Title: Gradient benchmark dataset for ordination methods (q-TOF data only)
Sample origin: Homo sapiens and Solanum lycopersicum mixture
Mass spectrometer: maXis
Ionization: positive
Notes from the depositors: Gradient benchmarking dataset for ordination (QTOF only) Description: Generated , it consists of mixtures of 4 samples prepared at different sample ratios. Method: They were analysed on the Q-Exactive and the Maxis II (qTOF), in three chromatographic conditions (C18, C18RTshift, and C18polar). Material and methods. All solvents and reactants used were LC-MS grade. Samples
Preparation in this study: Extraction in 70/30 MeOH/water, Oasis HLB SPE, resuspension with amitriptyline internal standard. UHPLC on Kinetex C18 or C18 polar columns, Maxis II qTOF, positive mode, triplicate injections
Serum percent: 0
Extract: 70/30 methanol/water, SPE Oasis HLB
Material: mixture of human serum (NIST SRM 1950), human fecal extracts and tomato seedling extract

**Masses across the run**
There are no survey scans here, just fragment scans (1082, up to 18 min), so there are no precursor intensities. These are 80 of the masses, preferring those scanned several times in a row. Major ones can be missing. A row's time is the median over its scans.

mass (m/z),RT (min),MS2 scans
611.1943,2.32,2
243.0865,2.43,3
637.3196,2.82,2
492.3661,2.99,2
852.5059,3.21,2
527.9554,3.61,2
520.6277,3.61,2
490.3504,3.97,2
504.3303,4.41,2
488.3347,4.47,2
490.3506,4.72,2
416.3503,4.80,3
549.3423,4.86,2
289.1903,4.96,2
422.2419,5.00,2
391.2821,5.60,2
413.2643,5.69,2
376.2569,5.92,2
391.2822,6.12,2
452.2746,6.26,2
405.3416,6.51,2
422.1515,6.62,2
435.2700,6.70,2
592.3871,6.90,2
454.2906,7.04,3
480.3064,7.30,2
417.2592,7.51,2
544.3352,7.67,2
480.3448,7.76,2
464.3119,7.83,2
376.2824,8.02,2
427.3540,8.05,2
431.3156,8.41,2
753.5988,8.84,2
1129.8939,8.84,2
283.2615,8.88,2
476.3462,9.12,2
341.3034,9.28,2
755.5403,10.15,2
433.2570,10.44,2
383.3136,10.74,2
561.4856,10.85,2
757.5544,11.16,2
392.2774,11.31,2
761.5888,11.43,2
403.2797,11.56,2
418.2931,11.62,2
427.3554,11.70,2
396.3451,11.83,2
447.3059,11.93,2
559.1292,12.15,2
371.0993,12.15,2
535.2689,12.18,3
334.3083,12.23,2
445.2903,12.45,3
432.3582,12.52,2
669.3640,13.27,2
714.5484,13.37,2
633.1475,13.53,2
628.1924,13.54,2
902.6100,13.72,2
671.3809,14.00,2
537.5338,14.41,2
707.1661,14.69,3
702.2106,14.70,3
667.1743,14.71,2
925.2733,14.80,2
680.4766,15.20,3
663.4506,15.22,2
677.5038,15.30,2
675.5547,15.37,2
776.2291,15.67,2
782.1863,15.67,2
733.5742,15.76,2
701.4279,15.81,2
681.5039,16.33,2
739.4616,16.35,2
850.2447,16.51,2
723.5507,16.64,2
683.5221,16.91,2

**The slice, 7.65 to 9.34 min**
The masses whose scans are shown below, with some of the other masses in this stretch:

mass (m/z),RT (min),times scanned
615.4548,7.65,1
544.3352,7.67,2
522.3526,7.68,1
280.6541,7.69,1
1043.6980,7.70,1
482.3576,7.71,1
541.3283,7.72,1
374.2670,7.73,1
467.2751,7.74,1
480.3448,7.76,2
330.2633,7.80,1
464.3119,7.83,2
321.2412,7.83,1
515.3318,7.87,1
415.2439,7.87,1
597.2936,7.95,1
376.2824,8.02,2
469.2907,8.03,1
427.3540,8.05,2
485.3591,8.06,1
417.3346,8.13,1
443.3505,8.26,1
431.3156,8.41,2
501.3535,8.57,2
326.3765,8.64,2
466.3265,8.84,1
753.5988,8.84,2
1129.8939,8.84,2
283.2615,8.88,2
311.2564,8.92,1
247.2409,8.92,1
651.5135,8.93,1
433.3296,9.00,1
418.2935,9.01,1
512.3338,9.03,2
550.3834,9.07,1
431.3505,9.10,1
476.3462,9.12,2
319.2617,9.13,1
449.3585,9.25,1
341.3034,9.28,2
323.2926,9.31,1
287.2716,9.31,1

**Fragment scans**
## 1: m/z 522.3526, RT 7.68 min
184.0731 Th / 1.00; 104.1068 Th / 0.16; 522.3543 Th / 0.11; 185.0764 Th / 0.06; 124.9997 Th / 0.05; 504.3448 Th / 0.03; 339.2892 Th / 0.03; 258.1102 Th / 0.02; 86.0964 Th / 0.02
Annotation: LPC 18:1, C26H52NO7P, [M+H]+; lysophosphatidylcholine by its class-specific fragments.
Peak assignments:
104.1068 C5H14NO+
124.9997 C2H6O4P+
184.0731 C5H15NO4P+
522.3543 C26H53NO7P+ (precursor)

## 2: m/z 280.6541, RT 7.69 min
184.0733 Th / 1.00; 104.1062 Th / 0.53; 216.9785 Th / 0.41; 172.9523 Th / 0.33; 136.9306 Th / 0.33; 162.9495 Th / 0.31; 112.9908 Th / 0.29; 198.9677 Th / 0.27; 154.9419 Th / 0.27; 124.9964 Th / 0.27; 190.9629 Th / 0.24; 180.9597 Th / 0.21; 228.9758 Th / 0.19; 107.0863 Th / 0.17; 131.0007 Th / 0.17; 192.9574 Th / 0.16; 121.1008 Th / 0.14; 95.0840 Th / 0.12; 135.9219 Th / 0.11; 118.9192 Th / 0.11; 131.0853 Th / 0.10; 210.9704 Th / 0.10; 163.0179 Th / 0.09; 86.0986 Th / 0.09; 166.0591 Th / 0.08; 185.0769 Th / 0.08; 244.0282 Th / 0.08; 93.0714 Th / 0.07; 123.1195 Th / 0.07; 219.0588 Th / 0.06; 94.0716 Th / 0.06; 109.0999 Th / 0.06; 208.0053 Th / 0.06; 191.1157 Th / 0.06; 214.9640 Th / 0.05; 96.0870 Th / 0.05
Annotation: Reads as inorganic or metal-containing ion. This scan alone may not settle the call. (p = 0.78)

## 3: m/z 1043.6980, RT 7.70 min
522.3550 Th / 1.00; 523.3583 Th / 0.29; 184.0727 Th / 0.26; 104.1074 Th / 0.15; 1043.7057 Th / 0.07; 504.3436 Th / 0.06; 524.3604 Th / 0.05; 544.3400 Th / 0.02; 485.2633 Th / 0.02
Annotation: Comes out with scan 1, and the two masses fit one molecule, C26H52NO7P, as [M+H]+ there and [2M+H]+ here. The ion is then C52H105N2O14P2+.

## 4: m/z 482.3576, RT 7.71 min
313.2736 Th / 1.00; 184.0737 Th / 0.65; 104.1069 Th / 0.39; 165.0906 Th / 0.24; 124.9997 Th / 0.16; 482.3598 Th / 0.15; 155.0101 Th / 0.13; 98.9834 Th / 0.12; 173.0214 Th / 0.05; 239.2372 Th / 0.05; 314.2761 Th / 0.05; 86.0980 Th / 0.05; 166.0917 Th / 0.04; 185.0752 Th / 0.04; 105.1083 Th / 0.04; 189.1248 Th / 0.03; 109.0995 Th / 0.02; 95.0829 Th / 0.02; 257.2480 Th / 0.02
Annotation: Tentatively the lipid PC O-16:0 (C24H52NO6P, [M+H]+). (p = 0.65).
Peak assignments:
98.9834 H4O4P+
104.1069 C5H14NO+
124.9997 C2H6O4P+
155.0101 C3H8O5P+
165.0906 C10H13O2+
173.0214 C3H10O6P+
184.0737 C5H15NO4P+
239.2372 C16H31O+
313.2736 C19H37O3+
482.3598 C24H53NO6P+ (precursor)

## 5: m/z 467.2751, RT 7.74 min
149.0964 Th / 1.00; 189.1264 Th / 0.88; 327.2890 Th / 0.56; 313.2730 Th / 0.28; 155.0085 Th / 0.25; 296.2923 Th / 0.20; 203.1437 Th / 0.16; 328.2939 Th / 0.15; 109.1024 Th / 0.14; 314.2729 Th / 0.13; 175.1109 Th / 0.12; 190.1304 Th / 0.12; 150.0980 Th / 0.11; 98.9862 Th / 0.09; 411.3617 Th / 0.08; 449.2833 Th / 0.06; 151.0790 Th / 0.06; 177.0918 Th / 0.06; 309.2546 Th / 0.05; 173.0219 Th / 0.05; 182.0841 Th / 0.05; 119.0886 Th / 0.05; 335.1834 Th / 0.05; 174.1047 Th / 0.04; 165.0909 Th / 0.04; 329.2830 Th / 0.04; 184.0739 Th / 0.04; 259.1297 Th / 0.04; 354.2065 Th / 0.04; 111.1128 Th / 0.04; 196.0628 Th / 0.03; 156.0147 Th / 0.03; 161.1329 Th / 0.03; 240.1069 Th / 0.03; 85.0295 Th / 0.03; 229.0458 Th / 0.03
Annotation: Tentatively the lipid LPG 16:0 (C22H45O9P, [M+H-H2O]+). This ion alone may not settle the call. (p = 0.57).
Peak assignments:
149.0964 C10H13O+
165.0909 C10H13O2+
175.1109 C12H15O+
177.0918 C11H13O2+
189.1264 C13H17O+
203.1437 C14H19O+
309.2546 C16H38O3P+ (C6H6O5 lost)
313.2730 C19H37O3+ (C3H7O5P lost)
327.2890 C20H39O3+ (C2H5O5P lost)
335.1834 C19H27O5+

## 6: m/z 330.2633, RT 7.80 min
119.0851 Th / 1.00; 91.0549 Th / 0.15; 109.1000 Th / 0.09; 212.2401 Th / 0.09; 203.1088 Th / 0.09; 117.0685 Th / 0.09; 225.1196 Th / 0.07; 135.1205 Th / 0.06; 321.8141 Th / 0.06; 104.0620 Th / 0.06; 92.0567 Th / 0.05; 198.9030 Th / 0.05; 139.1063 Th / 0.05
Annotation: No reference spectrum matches. Ranked ion formulas (unconfirmed): C18H36NO4+, score 0.46. Small ions: 119.0851 C9H11+, 91.0549 C7H7+.

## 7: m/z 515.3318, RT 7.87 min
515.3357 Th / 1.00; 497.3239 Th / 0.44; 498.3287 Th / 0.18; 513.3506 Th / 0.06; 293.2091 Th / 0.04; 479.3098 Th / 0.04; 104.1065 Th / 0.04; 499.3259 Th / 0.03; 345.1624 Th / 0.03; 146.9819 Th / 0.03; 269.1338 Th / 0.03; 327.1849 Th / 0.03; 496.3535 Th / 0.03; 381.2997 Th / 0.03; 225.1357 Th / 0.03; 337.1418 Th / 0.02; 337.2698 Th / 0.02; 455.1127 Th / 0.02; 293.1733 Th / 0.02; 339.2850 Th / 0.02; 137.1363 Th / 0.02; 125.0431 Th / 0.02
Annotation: C29H48NaO6+; most likely C29H48O6 as [M+Na]+. No structure assigned. (p = 0.90).
Peak assignments:
337.2698 C19H38NaO3+ (C10H10O3 lost)
339.2850 C19H40NaO3+ (C10H8O3 lost)
381.2997 C23H41O4+ (C6H7NaO2 lost)
497.3239 C29H46NaO5+ (H2O lost)
515.3357 C29H48NaO6+ (precursor)

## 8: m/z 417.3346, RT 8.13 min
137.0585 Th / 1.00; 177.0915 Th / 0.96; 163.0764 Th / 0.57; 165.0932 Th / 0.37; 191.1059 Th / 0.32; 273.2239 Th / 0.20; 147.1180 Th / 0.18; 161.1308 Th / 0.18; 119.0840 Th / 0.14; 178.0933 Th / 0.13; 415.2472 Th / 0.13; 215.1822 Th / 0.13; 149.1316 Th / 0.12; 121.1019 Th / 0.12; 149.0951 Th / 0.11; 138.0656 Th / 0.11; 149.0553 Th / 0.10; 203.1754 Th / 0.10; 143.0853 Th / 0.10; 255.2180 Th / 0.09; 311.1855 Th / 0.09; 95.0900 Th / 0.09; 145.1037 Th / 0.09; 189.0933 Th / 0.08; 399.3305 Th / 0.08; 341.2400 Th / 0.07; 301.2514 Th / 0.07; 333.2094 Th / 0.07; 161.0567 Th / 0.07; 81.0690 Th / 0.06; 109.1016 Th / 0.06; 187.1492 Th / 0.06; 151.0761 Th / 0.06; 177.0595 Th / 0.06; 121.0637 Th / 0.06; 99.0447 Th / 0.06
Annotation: Ion formula C27H45O3+; adduct and structure open. (p = 0.99). Likely class: Prenol lipids.
Peak assignments:
81.0690 C6H9+
99.0447 C5H7O2+
109.1016 C8H13+
121.0637 C8H9O+
121.1019 C9H13+
137.0585 C8H9O2+
143.0853 C11H11+
149.0951 C10H13O+
149.1316 C11H17+
151.0761 C9H11O2+
177.0915 C11H13O2+
191.1059 C12H15O2+
301.2514 C21H33O+ (C6H12O2 lost)

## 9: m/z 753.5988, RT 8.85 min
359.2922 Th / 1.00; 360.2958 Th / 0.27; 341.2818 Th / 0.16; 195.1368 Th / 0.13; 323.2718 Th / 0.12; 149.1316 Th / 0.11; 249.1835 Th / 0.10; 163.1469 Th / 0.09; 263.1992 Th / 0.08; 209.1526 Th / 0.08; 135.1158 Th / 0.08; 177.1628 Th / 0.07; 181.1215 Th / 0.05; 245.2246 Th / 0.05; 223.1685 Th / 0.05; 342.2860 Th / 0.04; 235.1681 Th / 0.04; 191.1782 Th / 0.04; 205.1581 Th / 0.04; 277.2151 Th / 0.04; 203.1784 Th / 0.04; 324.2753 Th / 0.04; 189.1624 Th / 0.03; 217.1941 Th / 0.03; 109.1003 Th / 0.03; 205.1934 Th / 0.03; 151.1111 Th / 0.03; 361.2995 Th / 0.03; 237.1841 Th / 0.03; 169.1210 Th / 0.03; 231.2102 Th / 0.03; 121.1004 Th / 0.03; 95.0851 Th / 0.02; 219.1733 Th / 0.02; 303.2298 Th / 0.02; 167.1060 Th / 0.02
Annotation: Ion formula C48H81O6+; adduct and structure open. (p = 1.00).
Peak assignments:
135.1158 C10H15+
149.1316 C11H17+
163.1469 C12H19+
177.1628 C13H21+
181.1215 C11H17O2+
191.1782 C14H23+
195.1368 C12H19O2+
209.1526 C13H21O2+
223.1685 C14H23O2+
235.1681 C15H23O2+
249.1835 C16H25O2+
263.1992 C17H27O2+
323.2718 C24H35+
341.2818 C24H37O+
359.2922 C24H39O2+

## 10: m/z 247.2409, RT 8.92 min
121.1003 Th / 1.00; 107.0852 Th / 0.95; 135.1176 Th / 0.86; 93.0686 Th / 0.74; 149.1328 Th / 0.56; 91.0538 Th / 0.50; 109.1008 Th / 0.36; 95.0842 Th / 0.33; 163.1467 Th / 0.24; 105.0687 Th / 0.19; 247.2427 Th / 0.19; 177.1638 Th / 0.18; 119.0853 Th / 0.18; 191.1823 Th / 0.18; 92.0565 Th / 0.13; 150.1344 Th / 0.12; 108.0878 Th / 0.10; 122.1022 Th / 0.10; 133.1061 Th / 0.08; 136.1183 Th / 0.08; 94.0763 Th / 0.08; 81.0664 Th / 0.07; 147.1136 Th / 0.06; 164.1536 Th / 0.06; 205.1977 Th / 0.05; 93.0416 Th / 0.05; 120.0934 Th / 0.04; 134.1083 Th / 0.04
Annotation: Ion formula C18H31+; adduct and structure open. This ion alone may not settle the call. (p = 0.98).
Peak assignments:
91.0538 C7H7+ (C11H24 lost)
107.0852 C8H11+ (C10H20 lost)
109.1008 C8H13+ (C10H18 lost)
119.0853 C9H11+ (C9H20 lost)
121.1003 C9H13+ (C9H18 lost)
135.1176 C10H15+ (C8H16 lost)
149.1328 C11H17+ (C7H14 lost)
177.1638 C13H21+ (C5H10 lost)
247.2427 C18H31+ (precursor)

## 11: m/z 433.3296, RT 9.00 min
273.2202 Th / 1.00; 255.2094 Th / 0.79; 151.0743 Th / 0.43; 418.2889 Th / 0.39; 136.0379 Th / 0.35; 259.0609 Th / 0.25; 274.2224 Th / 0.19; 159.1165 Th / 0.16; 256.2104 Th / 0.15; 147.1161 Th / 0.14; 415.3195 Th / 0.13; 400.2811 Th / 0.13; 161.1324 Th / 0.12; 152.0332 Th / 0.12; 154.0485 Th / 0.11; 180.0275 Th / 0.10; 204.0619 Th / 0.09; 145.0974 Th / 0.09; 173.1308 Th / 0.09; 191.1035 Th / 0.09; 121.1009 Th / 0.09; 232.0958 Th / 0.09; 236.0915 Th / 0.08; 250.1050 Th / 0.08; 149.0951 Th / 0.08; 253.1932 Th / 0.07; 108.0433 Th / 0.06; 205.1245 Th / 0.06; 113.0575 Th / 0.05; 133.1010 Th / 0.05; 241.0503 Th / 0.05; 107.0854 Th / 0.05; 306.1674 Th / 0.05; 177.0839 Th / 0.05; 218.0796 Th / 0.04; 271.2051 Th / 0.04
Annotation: Ion formula C27H45O4+; adduct and structure open. (p = 0.98).
Peak assignments:
107.0854 C8H11+
121.1009 C9H13+
133.1010 C10H13+
147.1161 C11H15+
149.0951 C10H13O+
151.0743 C9H11O2+
159.1165 C12H15+
161.1324 C12H17+
255.2094 C19H27+ (C8H18O4 lost)
271.2051 C19H27O+ (C8H18O3 lost)
273.2202 C19H29O+ (C8H16O3 lost)
415.3195 C27H43O3+ (H2O lost)
Candidates for C27H44O4 [M+H]+, with the chance of each:
Barbourgenin, CC1C2C(CC3C4CCC5CC(O)CCC5(C)C4CCC32C)OC12CCC(CO)CO2 15%
CC1COC(C2(O)OC3CC4C5CCC6CC(O)CCC6(C)C5CCC4(C)C3C2C)C1 10%
CC1COC2(OC3CC4C5CCC6CC(O)CCC6(C)C5CCC4(C)C3C2C)C(O)C1 7%
CC1COC2(OC3CC4C5CCC6CC(O)CCC6(C)C5CCC4(C)C3C2C)C1CO 4%
not listed 64%

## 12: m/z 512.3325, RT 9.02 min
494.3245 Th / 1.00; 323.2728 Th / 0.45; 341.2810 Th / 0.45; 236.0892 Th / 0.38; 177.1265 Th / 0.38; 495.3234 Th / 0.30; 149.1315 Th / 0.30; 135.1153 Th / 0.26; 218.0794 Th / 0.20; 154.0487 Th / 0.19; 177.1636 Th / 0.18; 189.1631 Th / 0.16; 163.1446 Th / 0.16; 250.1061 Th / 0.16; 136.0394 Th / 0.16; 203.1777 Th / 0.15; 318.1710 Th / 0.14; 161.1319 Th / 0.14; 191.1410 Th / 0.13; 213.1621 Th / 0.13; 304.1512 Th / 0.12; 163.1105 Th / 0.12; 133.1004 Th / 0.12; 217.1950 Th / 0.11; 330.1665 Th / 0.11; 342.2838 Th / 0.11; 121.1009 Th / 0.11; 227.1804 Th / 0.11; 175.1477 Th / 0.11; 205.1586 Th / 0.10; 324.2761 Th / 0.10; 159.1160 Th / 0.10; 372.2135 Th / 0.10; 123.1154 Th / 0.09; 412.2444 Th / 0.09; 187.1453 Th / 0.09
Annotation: C31H46NO5+; most likely C31H45NO5 as [M+H]+. No structure assigned. (p = 0.98). Likely class: Steroids and steroid derivatives.
Peak assignments:
121.1009 C9H13+
133.1004 C10H13+
136.0394 C7H6NO2+
149.1315 C11H17+
154.0487 C7H8NO3+
159.1160 C12H15+
161.1319 C12H17+
163.1105 C11H15O+
175.1477 C13H19+
177.1265 C12H17O+
177.1636 C13H21+
189.1631 C14H21+
205.1586 C14H21O+
217.1950 C16H25+
227.1804 C17H23+
250.1061 C13H16NO4+
318.1710 C18H24NO4+ (C13H22O lost)
323.2728 C24H35+ (C7H11NO5 lost)
494.3245 C31H44NO4+ (H2O lost)
Candidates for C31H45NO5 [M+H]+, with the chance of each:
CC(CCC(=O)Nc1ccc(O)c(C(=O)O)c1)C1CCC2C3CCC4CC(O)CCC4(C)C3CCC12C (in silico) 20%
CC(CCC(=O)Nc1ccc(O)c(C(=O)O)c1)C1CCC2C3C(O)CC4CCCCC4(C)C3CCC12C 5%
not listed 75%

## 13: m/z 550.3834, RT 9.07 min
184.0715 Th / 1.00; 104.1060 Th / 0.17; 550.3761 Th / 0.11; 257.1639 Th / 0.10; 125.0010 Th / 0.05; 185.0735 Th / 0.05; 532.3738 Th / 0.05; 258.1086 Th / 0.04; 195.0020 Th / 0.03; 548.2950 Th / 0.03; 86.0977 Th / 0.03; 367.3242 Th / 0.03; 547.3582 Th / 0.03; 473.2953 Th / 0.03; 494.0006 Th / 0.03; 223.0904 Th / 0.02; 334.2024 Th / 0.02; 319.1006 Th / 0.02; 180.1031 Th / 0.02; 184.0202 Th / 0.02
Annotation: [M+H]+ of LPC 20:1, C28H56NO7P (rule-based lipid annotation). The chain is known only by its carbons and double bonds.
Peak assignments:
104.1060 C5H14NO+
258.1086 C8H21NO6P+
532.3738 C28H55NO6P+ (H2O lost)

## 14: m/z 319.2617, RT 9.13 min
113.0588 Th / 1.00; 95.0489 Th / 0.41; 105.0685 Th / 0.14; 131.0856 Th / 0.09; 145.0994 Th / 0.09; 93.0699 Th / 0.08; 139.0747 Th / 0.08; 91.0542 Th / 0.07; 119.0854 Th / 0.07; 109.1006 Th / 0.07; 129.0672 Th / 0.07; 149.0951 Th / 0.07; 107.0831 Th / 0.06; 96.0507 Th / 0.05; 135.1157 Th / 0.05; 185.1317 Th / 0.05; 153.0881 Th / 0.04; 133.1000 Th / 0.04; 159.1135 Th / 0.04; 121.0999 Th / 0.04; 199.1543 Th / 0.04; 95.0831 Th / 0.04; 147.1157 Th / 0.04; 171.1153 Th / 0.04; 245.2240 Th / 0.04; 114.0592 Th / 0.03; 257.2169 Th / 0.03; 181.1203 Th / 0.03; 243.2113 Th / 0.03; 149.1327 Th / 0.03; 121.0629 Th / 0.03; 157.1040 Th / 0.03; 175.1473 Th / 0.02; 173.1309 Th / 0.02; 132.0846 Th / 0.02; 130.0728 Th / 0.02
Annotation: Ion formula C21H35O2+; adduct and structure open. (p = 0.98).
Peak assignments:
91.0542 C7H7+
93.0699 C7H9+
95.0489 C6H7O+
109.1006 C8H13+
113.0588 C6H9O2+
119.0854 C9H11+
131.0856 C10H11+ (C11H24O2 lost)
135.1157 C10H15+ (C11H20O2 lost)
139.0747 C8H11O2+ (C13H24 lost)
149.0951 C10H13O+ (C11H22O lost)

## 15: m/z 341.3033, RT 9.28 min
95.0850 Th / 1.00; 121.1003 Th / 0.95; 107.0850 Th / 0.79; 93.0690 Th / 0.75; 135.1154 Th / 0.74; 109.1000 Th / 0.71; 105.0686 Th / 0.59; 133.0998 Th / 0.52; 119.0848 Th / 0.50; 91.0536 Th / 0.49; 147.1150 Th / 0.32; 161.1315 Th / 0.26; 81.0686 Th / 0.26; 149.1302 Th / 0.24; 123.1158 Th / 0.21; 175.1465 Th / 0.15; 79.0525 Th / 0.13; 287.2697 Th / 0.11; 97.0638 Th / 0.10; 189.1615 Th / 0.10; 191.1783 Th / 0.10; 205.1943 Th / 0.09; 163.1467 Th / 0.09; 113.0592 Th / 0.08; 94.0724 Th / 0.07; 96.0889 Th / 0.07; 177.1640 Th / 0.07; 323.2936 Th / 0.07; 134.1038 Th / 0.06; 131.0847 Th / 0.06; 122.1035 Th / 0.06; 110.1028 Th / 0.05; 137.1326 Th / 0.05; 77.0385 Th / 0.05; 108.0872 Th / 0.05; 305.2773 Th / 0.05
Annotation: C21H41O3+; most likely C21H40O3 as [M+H]+. No structure assigned. (p = 0.92).
Peak assignments:
77.0385 C6H5+
91.0536 C7H7+
93.0690 C7H9+
95.0850 C7H11+
97.0638 C6H9O+
107.0850 C8H11+
113.0592 C6H9O2+
119.0848 C9H11+
121.1003 C9H13+
123.1158 C9H15+
131.0847 C10H11+
137.1326 C10H17+
161.1315 C12H17+
177.1640 C13H21+
323.2936 C21H39O2+ (H2O lost)

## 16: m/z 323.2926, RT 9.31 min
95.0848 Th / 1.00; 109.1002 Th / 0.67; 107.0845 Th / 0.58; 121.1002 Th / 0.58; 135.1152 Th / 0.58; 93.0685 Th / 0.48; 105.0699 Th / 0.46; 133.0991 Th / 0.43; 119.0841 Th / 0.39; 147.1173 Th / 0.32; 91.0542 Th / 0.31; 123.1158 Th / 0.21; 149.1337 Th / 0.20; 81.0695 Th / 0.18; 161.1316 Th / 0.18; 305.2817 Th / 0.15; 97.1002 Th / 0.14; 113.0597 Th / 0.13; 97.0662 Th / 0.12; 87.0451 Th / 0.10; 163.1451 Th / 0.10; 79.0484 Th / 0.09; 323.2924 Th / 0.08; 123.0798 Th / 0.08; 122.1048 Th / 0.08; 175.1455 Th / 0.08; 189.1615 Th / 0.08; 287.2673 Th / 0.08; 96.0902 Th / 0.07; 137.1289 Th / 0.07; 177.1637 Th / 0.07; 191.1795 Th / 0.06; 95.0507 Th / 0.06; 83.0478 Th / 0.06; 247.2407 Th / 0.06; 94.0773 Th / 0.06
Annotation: Elutes with scan 15, and the two masses fit one molecule, C21H40O3, as [M+H]+ there and [M+H-H2O]+ here. That would make the ion C21H39O2+.
Peak assignments:
81.0695 C6H9+
91.0542 C7H7+
95.0848 C7H11+
97.1002 C7H13+
105.0699 C8H9+
107.0845 C8H11+
109.1002 C8H13+
113.0597 C6H9O2+
121.1002 C9H13+
123.0798 C8H11O+
123.1158 C9H15+
147.1173 C11H15+
161.1316 C12H17+
177.1637 C13H21+ (C8H18O2 lost)
191.1795 C14H23+ (C7H16O2 lost)
247.2407 C18H31+ (C3H8O2 lost)
323.2924 C21H39O2+ (precursor)

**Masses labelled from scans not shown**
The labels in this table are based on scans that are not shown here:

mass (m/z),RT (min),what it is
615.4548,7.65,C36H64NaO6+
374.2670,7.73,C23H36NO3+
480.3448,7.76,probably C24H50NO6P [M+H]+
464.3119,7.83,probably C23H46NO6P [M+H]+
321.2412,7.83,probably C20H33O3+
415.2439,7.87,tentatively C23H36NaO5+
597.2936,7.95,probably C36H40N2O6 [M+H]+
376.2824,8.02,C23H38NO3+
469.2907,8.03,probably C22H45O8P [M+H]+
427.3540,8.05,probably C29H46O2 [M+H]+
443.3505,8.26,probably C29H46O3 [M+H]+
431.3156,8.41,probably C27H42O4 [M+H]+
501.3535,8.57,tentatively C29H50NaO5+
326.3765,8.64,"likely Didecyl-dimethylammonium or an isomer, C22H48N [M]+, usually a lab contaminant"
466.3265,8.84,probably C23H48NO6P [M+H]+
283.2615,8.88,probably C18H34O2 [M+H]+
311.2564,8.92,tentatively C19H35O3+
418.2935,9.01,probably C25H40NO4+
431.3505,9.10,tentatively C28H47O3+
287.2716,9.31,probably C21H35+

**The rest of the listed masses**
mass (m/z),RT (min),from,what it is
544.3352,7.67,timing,probably [M+Na]+ of the molecule that gives 522.3526 (LPC 18:1)
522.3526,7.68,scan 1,"LPC 18:1, C26H52NO7P [M+H]+"
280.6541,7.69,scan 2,probably an inorganic or metal-containing ion
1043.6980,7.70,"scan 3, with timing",probably [2M+H]+ of the molecule that gives 522.3526 (LPC 18:1)
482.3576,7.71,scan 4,"tentatively PC O-16:0, C24H52NO6P [M+H]+"
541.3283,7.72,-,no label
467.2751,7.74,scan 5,"tentatively LPG 16:0, C22H45O9P [M+H-H2O]+"
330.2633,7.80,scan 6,no label
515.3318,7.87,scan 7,probably C29H48O6 [M+Na]+
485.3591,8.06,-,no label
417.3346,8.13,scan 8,C27H45O3+
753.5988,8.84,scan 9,C48H81O6+
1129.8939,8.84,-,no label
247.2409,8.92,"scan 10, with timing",probably [M+H-2H2O]+ of the molecule that gives 283.2615 (C18H34O2)
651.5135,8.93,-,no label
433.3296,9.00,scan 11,C27H45O4+
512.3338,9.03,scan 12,probably C31H45NO5 [M+H]+
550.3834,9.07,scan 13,"LPC 20:1, C28H56NO7P [M+H]+"
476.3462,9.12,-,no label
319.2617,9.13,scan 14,C21H35O2+
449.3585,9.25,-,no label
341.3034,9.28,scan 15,probably C21H40O3 [M+H]+
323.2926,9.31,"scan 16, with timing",probably [M+H-H2O]+ of the molecule that gives 341.3034 (C21H40O3)

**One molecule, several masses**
- At 7.68 min, 3 masses probably come from one molecule, LPC 18:1 (C26H52NO7P): 522.3526 [M+H]+, 544.3352 [M+Na]+ and 1043.6980 [2M+H]+.
- At 8.88 min, 2 masses probably come from one molecule, C18H34O2: 283.2615 [M+H]+ and 247.2409 [M+H-2H2O]+.
- At 9.28 min, 2 masses probably come from one molecule, C21H40O3: 341.3034 [M+H]+ and 323.2926 [M+H-H2O]+.